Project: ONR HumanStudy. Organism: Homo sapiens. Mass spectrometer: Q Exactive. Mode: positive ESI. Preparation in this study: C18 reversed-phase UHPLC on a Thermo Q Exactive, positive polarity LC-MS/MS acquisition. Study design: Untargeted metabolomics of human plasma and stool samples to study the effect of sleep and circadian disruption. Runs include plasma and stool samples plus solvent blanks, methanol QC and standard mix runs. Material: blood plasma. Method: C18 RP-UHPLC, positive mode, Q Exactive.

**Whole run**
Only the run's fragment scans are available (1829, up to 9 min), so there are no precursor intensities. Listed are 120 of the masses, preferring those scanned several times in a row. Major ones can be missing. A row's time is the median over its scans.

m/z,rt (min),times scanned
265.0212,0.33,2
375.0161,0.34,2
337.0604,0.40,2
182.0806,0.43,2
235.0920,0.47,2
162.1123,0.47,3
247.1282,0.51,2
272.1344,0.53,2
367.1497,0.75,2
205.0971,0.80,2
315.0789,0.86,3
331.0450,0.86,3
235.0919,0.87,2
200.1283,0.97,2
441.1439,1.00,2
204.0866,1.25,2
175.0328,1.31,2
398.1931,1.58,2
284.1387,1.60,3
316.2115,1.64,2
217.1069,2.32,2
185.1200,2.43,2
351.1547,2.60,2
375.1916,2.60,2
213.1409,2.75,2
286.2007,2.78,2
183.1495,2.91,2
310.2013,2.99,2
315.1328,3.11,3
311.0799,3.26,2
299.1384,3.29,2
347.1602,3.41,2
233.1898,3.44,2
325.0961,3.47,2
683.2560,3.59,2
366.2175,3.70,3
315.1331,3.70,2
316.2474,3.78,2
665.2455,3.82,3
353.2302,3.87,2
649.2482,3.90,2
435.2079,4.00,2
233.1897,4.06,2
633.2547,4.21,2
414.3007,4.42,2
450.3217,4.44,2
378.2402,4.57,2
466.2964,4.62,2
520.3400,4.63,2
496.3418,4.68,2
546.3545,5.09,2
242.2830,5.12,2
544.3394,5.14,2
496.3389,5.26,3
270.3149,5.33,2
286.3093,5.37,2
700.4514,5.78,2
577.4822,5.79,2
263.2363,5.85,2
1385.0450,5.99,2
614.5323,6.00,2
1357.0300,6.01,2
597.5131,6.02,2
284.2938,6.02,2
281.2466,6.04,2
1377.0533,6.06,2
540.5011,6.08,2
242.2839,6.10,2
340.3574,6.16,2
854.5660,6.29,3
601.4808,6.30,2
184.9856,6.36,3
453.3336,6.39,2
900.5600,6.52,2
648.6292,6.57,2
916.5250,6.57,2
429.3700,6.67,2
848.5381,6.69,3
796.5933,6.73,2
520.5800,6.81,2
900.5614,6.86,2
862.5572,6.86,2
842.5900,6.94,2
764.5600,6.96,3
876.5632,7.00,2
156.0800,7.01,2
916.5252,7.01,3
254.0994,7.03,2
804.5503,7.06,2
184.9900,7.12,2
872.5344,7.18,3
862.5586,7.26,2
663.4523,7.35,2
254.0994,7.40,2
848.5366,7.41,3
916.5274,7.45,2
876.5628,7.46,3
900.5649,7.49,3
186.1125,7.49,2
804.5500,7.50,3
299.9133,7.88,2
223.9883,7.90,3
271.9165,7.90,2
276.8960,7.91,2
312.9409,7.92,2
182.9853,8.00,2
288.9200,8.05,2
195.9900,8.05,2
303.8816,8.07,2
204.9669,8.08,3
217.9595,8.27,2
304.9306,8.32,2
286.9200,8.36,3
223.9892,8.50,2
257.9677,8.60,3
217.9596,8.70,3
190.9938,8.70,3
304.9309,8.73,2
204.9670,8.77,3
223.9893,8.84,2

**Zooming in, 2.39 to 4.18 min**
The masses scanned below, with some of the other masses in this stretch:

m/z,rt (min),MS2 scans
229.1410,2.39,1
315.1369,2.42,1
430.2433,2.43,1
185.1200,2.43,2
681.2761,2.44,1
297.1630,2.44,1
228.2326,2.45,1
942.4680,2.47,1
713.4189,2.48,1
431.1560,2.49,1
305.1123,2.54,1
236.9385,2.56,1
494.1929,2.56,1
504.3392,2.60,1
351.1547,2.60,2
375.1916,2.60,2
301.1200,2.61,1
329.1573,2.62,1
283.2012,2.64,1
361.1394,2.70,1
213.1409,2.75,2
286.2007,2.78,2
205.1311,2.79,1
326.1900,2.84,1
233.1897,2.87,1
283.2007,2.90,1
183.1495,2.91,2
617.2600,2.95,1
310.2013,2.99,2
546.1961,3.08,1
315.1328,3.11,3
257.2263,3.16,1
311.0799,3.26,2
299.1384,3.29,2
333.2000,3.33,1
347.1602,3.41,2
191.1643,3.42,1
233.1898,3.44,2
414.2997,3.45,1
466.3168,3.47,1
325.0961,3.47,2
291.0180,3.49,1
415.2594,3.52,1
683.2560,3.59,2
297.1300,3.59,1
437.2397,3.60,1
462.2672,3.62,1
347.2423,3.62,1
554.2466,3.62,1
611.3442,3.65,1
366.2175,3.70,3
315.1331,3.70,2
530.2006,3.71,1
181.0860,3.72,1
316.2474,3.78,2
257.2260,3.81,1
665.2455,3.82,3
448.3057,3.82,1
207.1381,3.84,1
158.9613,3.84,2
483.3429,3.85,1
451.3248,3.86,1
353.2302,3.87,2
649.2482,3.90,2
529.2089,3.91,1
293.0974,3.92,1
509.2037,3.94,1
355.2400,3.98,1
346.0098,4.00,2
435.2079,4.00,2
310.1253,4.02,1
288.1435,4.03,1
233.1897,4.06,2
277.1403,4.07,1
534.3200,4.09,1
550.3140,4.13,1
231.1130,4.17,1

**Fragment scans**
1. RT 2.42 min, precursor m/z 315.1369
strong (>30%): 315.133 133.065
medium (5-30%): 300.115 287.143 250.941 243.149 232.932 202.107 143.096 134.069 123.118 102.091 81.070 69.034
Tentative formulas, best first: C14H23N2O4S+, score 0.52. Top candidate: [M+H]+ of C14H22N2O4S. Assuming C14H23N2O4S+: assigned product ions: 287.143 C13H23N2O3S+, 202.107 C9H16NO4+, 133.065 C9H9O+, 102.091 C5H12NO+, 81.070 C6H9+, 69.034 C4H5O+.

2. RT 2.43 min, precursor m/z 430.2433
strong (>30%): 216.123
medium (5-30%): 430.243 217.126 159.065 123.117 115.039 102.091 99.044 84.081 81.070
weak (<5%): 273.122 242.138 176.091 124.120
[M+H]+ of C21H35NO8, probably COC(=O)CCC(=O)OCCN1C(C)(C)CC(OC(=O)CCC(=O)OC)CC1(C)C. Class: Carboxylic acids and derivatives.
Ranked candidates for C21H35NO8 [M+H]+: 0.78 COC(=O)CCC(=O)OCCN1C(C)(C)CC(OC(=O)CCC(=O)OC)CC1(C)C | 0.22 something else
Assigned peaks: 430.243 = C21H36NO8+ (precursor) | 216.123 = C10H18NO4+ | 176.091 = C7H14NO4+ | 159.065 = C7H11O4+ (*CCOC(=O)CCC(=O)OC) | 123.117 = C9H15+ | 115.039 = C5H7O3+ (*C(=O)CCC(=O)OC) | 102.091 = C5H12NO+ | 99.044 = C5H7O2+ | 84.081 = C5H10N+ tetrahydropyridinium (piperidine type) | 81.070 = C6H9+

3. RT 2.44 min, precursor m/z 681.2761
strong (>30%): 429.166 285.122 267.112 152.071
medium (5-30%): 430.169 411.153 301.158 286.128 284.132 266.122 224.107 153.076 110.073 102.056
Small ions: 102.056 C4H8NO2+.

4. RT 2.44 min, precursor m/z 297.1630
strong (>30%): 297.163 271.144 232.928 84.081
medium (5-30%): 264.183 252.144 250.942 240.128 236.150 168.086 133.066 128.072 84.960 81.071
Small ions: 84.081 C5H10N+, 81.071 C6H9+.

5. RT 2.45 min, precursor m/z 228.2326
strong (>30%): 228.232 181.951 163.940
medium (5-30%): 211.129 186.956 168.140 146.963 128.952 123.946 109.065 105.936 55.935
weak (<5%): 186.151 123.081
Likely inorganic or metal-containing ion. This scan alone may not settle the call.

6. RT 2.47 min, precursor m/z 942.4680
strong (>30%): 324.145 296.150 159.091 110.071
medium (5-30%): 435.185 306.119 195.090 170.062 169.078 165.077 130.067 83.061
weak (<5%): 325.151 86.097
[M+H]+ of C43H63N11O13; a weak lead is CC(C)CC(NC(=O)C(CC(C)C)NC(=O)C(CO)NC(=O)C(C)NC(=O)C(CO)NC(=O)C(CCC(=O)O)NC(=O)C(Cc1c[nH]c2ccccc12)NC(=O)C(N)Cc1cnc[nH]1)C(=O)O or something close to it.
Assigned peaks: 165.077 = C7H9N4O+ | 159.091 = C10H11N2+ | 110.071 = C5H8N3+ | 83.061 = C4H7N2+

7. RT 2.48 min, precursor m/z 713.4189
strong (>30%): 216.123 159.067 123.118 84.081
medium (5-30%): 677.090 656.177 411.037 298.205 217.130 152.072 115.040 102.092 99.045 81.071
Ion formula probably C36H61N2O12+.
Assigned peaks: 298.205 = C19H26N2O+• | 216.123 = C10H18NO4+ | 159.067 = C10H9NO+• | 102.092 = C5H12NO+ | 84.081 = C5H10N+ | 81.071 = C6H9+

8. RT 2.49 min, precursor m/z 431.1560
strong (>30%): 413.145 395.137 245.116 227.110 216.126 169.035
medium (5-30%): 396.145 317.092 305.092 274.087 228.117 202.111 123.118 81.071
Neutral losses: H2O to 413.145. Small ions: 81.071 C6H9+. Tentative formulas, best first: C21H27N4O2S2+, score 0.12.

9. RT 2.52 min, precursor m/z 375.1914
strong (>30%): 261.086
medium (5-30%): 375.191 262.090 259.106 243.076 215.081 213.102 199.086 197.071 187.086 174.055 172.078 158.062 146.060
Ion formula probably C20H27N2O5+. This scan alone may not settle the call.
Assigned peaks: 375.191 = C20H27N2O5+ (precursor) | 261.086 = C13H13N2O4+ | 259.106 = C14H15N2O3+ | 243.076 = C13H11N2O3+ | 215.081 = C12H11N2O2+ | 213.102 = C13H13N2O+ | 199.086 = C12H11N2O+ | 197.071 = C12H9N2O+ | 187.086 = C11H11N2O+ | 174.055 = C10H8NO2+ | 146.060 = C9H8NO+

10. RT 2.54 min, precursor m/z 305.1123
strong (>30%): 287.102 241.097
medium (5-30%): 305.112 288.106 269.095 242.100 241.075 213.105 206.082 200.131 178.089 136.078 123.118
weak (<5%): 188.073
Neutral losses: H2O to 287.102, CH2O2 + H2O to 241.097.

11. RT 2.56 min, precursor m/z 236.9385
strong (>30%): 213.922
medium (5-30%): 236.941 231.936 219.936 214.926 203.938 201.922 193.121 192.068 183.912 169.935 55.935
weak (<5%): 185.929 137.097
Likely inorganic or metal-containing ion.

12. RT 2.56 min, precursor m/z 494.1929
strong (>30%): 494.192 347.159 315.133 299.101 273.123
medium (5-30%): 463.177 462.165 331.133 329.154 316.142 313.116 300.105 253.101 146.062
Neutral losses: CH4O to 462.165. Tentative formulas, best first: C23H29FN3O8+, score 0.10.

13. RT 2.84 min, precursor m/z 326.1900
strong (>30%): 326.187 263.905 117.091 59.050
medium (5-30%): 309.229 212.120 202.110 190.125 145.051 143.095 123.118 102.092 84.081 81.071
Small ions: 102.092 C5H12NO+, 84.081 C5H10N+, 81.071 C6H9+, 59.050 C3H7O+.

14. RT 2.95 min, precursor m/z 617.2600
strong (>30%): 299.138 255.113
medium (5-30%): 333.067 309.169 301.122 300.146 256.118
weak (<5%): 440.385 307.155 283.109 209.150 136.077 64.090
C33H37N4O8+; most likely C33H36N4O8 as [M+H]+. No structure assigned. Class: Tetrapyrroles and derivatives.
Ranked candidates for C33H36N4O8 [M+H]+: 0.08 C=CC1=C(C)C(=Cc2[nH]c(Cc3[nH]c(C=C4NC(=O)C(C)C4=CC(=O)O)c(C)c3CCC(=O)O)c(CCC(=O)O)c2C)NC1=O (in silico) | 0.03 C=CC1=C(C)C(=O)NC1=Cc1[nH]c(Cc2[nH]c(C=C3NC(=O)C(CC(=O)O)=C3C)c(C)c2CCC(=O)O)c(CCC(=O)O)c1C (in silico) | 0.03 CC(=O)c1c(O)[nH]c(C=C2N=C(CC3=NC(=Cc4[nH]c(O)c(C(C)=O)c4C)C(C)=C3CCC(=O)O)C(CCC(=O)O)=C2C)c1C | 0.86 something else
Assigned peaks: 301.122 = C21H17O2+ | 300.146 = C17H20N2O3+• | 299.138 = C17H19N2O3+ | 283.109 = C16H15N2O3+ | 255.113 = C15H15N2O2+ | 209.150 = C8H21N2O4+

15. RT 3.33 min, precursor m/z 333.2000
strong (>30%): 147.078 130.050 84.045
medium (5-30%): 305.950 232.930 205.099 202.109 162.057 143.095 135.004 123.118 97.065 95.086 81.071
Small ions: 130.050 C5H8NO3+, 97.065 C6H9O+, 95.086 C7H11+, 84.045 C4H6NO+, 81.071 C6H9+.

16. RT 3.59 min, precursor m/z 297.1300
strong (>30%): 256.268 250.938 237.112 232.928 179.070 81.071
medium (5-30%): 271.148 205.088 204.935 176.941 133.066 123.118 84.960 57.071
Small ions: 81.071 C6H9+, 57.071 C4H9+.

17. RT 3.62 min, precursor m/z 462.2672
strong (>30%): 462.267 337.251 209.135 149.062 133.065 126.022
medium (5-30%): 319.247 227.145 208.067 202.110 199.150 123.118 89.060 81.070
Ion formula probably C26H40NO4S+.
Assigned peaks: 462.267 = C26H40NO4S+ (precursor) | 337.251 = C24H33O+ | 227.145 = C13H23OS+ | 209.135 = C13H21S+ | 133.065 = C9H9O+ | 126.022 = C2H8NO3S+ | 81.070 = C6H9+

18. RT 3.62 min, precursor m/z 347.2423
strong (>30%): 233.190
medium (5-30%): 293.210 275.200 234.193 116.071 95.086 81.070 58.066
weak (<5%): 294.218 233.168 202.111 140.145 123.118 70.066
Ion formula probably C18H35O6+. Class: Fatty Acyls.
Ranked candidates for C18H34O6 [M+H]+: 0.40 Phloionic acid, O=C(O)CCCCCCCC(O)C(O)CCCCCCCC(=O)O | 0.60 something else
Assigned peaks: 293.210 = C18H29O3+ (loss of 3 H2O) | 275.200 = C18H27O2+ | 233.190 = C16H25O+ | 95.086 = C7H11+ | 81.070 = C6H9+

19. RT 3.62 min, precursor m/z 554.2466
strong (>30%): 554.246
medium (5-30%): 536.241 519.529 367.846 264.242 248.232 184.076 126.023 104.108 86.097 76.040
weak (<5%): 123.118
Small ions: 104.108 C5H14NO+, 86.097 C5H12N+, 76.040 C2H6NO2+.

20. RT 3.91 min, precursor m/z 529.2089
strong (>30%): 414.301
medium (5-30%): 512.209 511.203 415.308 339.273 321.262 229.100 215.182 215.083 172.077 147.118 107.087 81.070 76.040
Small ions: 81.070 C6H9+, 76.040 C2H6NO2+.

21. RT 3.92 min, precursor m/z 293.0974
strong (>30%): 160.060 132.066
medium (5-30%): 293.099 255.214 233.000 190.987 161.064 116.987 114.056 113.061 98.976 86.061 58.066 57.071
[M+H]+ of C10H16N2O8; best candidate, uncertain: EDTA, O=C(O)CN(CCN(CC(=O)O)CC(=O)O)CC(=O)O. Class: Carboxylic acids and derivatives.
Ranked candidates for C10H16N2O8 [M+H]+: 0.53 EDTA, O=C(O)CN(CCN(CC(=O)O)CC(=O)O)CC(=O)O | 0.04 O=CC(O)N(CCN(CC(=O)O)CC(=O)O)CC(=O)O | 0.03 CN(CCN(C)C(C(=O)O)C(=O)O)C(C(=O)O)C(=O)O | 0.03 O=COCN(CCN(COC=O)CC(=O)O)CC(=O)O | 0.37 something else
Assigned peaks: 293.099 = C10H17N2O8+ (precursor) | 160.060 = C6H10NO4+ | 132.066 = C5H10NO3+ | 86.061 = C4H8NO+ | 58.066 = C3H8N+ | 57.071 = C4H9+

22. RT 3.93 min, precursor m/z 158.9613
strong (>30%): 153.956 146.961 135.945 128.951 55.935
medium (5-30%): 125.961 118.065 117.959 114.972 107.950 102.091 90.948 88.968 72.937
Likely salt cluster ion.

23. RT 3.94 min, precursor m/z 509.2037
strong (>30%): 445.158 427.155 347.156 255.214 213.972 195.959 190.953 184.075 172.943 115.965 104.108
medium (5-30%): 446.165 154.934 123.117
Small ions: 123.117 C9H15+, 104.108 C5H14NO+.

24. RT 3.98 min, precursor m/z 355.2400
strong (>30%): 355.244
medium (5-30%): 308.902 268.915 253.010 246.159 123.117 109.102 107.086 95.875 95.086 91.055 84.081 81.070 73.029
Small ions: 123.117 C9H15+, 109.102 C8H13+, 107.086 C8H11+, 95.086 C7H11+, 91.055 C7H7+, 84.081 C5H10N+, 81.070 C6H9+, 73.029 C3H5O2+.

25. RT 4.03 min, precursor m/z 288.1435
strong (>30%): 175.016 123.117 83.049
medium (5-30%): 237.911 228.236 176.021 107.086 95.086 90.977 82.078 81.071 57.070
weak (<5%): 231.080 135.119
Small ions: 123.117 C9H15+, 107.086 C8H11+, 95.086 C7H11+, 83.049 C5H7O+, 81.071 C6H9+, 57.070 C4H9+.

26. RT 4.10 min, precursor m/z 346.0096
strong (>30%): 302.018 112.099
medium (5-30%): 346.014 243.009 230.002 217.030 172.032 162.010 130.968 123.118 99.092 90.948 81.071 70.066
Likely metal adduct ion.

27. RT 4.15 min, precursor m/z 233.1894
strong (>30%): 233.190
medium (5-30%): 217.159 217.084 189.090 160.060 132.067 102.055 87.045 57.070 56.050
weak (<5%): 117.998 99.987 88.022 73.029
Ion formula probably C16H25O+. The call may need more than this one scan.

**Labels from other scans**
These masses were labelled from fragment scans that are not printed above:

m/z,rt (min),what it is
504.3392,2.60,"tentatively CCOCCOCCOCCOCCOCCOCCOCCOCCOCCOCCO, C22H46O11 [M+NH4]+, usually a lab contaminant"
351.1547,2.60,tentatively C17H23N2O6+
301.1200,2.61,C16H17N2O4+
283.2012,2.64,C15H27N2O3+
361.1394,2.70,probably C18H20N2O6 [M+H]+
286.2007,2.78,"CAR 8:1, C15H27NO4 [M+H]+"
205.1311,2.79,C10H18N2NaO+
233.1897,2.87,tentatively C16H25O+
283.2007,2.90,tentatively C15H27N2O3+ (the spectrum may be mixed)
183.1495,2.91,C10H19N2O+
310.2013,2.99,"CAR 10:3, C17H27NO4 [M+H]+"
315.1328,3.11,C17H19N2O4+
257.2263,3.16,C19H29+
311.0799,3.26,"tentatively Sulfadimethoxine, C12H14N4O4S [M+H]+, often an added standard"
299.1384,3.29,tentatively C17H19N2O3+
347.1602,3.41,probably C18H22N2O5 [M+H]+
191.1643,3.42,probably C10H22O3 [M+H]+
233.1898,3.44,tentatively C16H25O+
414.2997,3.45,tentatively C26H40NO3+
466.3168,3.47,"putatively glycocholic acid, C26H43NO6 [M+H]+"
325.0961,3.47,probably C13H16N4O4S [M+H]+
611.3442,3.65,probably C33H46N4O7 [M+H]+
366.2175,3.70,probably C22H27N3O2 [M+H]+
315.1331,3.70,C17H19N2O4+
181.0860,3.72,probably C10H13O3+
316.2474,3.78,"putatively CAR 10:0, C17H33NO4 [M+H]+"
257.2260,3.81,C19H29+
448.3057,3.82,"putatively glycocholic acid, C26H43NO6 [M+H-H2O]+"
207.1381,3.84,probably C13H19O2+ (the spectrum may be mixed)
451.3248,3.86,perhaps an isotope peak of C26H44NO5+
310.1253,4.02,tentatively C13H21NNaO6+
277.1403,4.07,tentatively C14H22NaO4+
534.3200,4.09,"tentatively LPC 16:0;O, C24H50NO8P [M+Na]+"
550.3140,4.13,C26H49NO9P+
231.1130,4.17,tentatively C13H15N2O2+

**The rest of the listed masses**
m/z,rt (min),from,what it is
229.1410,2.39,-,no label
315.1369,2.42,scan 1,no label
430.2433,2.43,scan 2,"likely COC(=O)CCC(=O)OCCN1C(C)(C)CC(OC(=O)CCC(=O)OC)CC1(C)C, C21H35NO8 [M+H]+, usually a lab contaminant"
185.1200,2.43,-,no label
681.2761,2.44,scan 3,no label
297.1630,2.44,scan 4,no label
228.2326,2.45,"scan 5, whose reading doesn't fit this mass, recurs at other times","no label (perhaps background, or a peak's tail)"
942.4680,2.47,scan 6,"tentatively CC(C)CC(NC(=O)C(CC(C)C)NC(=O)C(CO)NC(=O)C(C)NC(=O)C(CO)NC(=O)C(CCC(=O)O)NC(=O)C(Cc1c[nH]c2ccccc12)NC(=O)C(N)Cc1cnc[nH]1)C(=O)O or an isomer, C43H63N11O13 [M+H]+"
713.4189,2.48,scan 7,tentatively C36H61N2O12+
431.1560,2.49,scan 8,no label
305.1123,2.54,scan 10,no label
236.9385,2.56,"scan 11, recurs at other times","probably an inorganic or metal-containing ion (perhaps background, or a peak's tail)"
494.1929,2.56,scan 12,no label
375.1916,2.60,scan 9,tentatively C20H27N2O5+
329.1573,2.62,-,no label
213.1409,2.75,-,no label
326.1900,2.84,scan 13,no label
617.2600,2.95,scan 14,probably C33H36N4O8 [M+H]+
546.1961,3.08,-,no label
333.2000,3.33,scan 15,no label
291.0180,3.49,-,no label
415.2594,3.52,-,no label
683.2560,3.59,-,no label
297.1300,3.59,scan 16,no label
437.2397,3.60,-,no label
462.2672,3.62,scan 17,tentatively C26H40NO4S+
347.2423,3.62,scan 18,tentatively C18H35O6+
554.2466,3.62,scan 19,no label
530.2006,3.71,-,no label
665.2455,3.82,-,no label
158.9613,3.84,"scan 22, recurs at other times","probably a salt cluster ion (perhaps background, or a peak's tail)"
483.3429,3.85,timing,probably [M+NH4]+ of the molecule that gives 448.3057 (putatively glycocholic acid)
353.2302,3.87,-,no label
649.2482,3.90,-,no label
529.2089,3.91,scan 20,no label
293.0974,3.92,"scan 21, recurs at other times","tentatively EDTA, C10H16N2O8 [M+H]+, usually a lab contaminant (perhaps background, or a peak's tail)"
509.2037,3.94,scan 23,no label
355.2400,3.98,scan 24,no label
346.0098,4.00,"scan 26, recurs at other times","probably a metal adduct ion (perhaps background, or a peak's tail)"
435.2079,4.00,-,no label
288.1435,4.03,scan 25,no label
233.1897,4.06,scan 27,tentatively C16H25O+

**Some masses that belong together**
- At 3.82 min, 2 masses probably come from one molecule, putatively glycocholic acid (C26H43NO6): 448.3057 [M+H-H2O]+ and 483.3429 [M+NH4]+.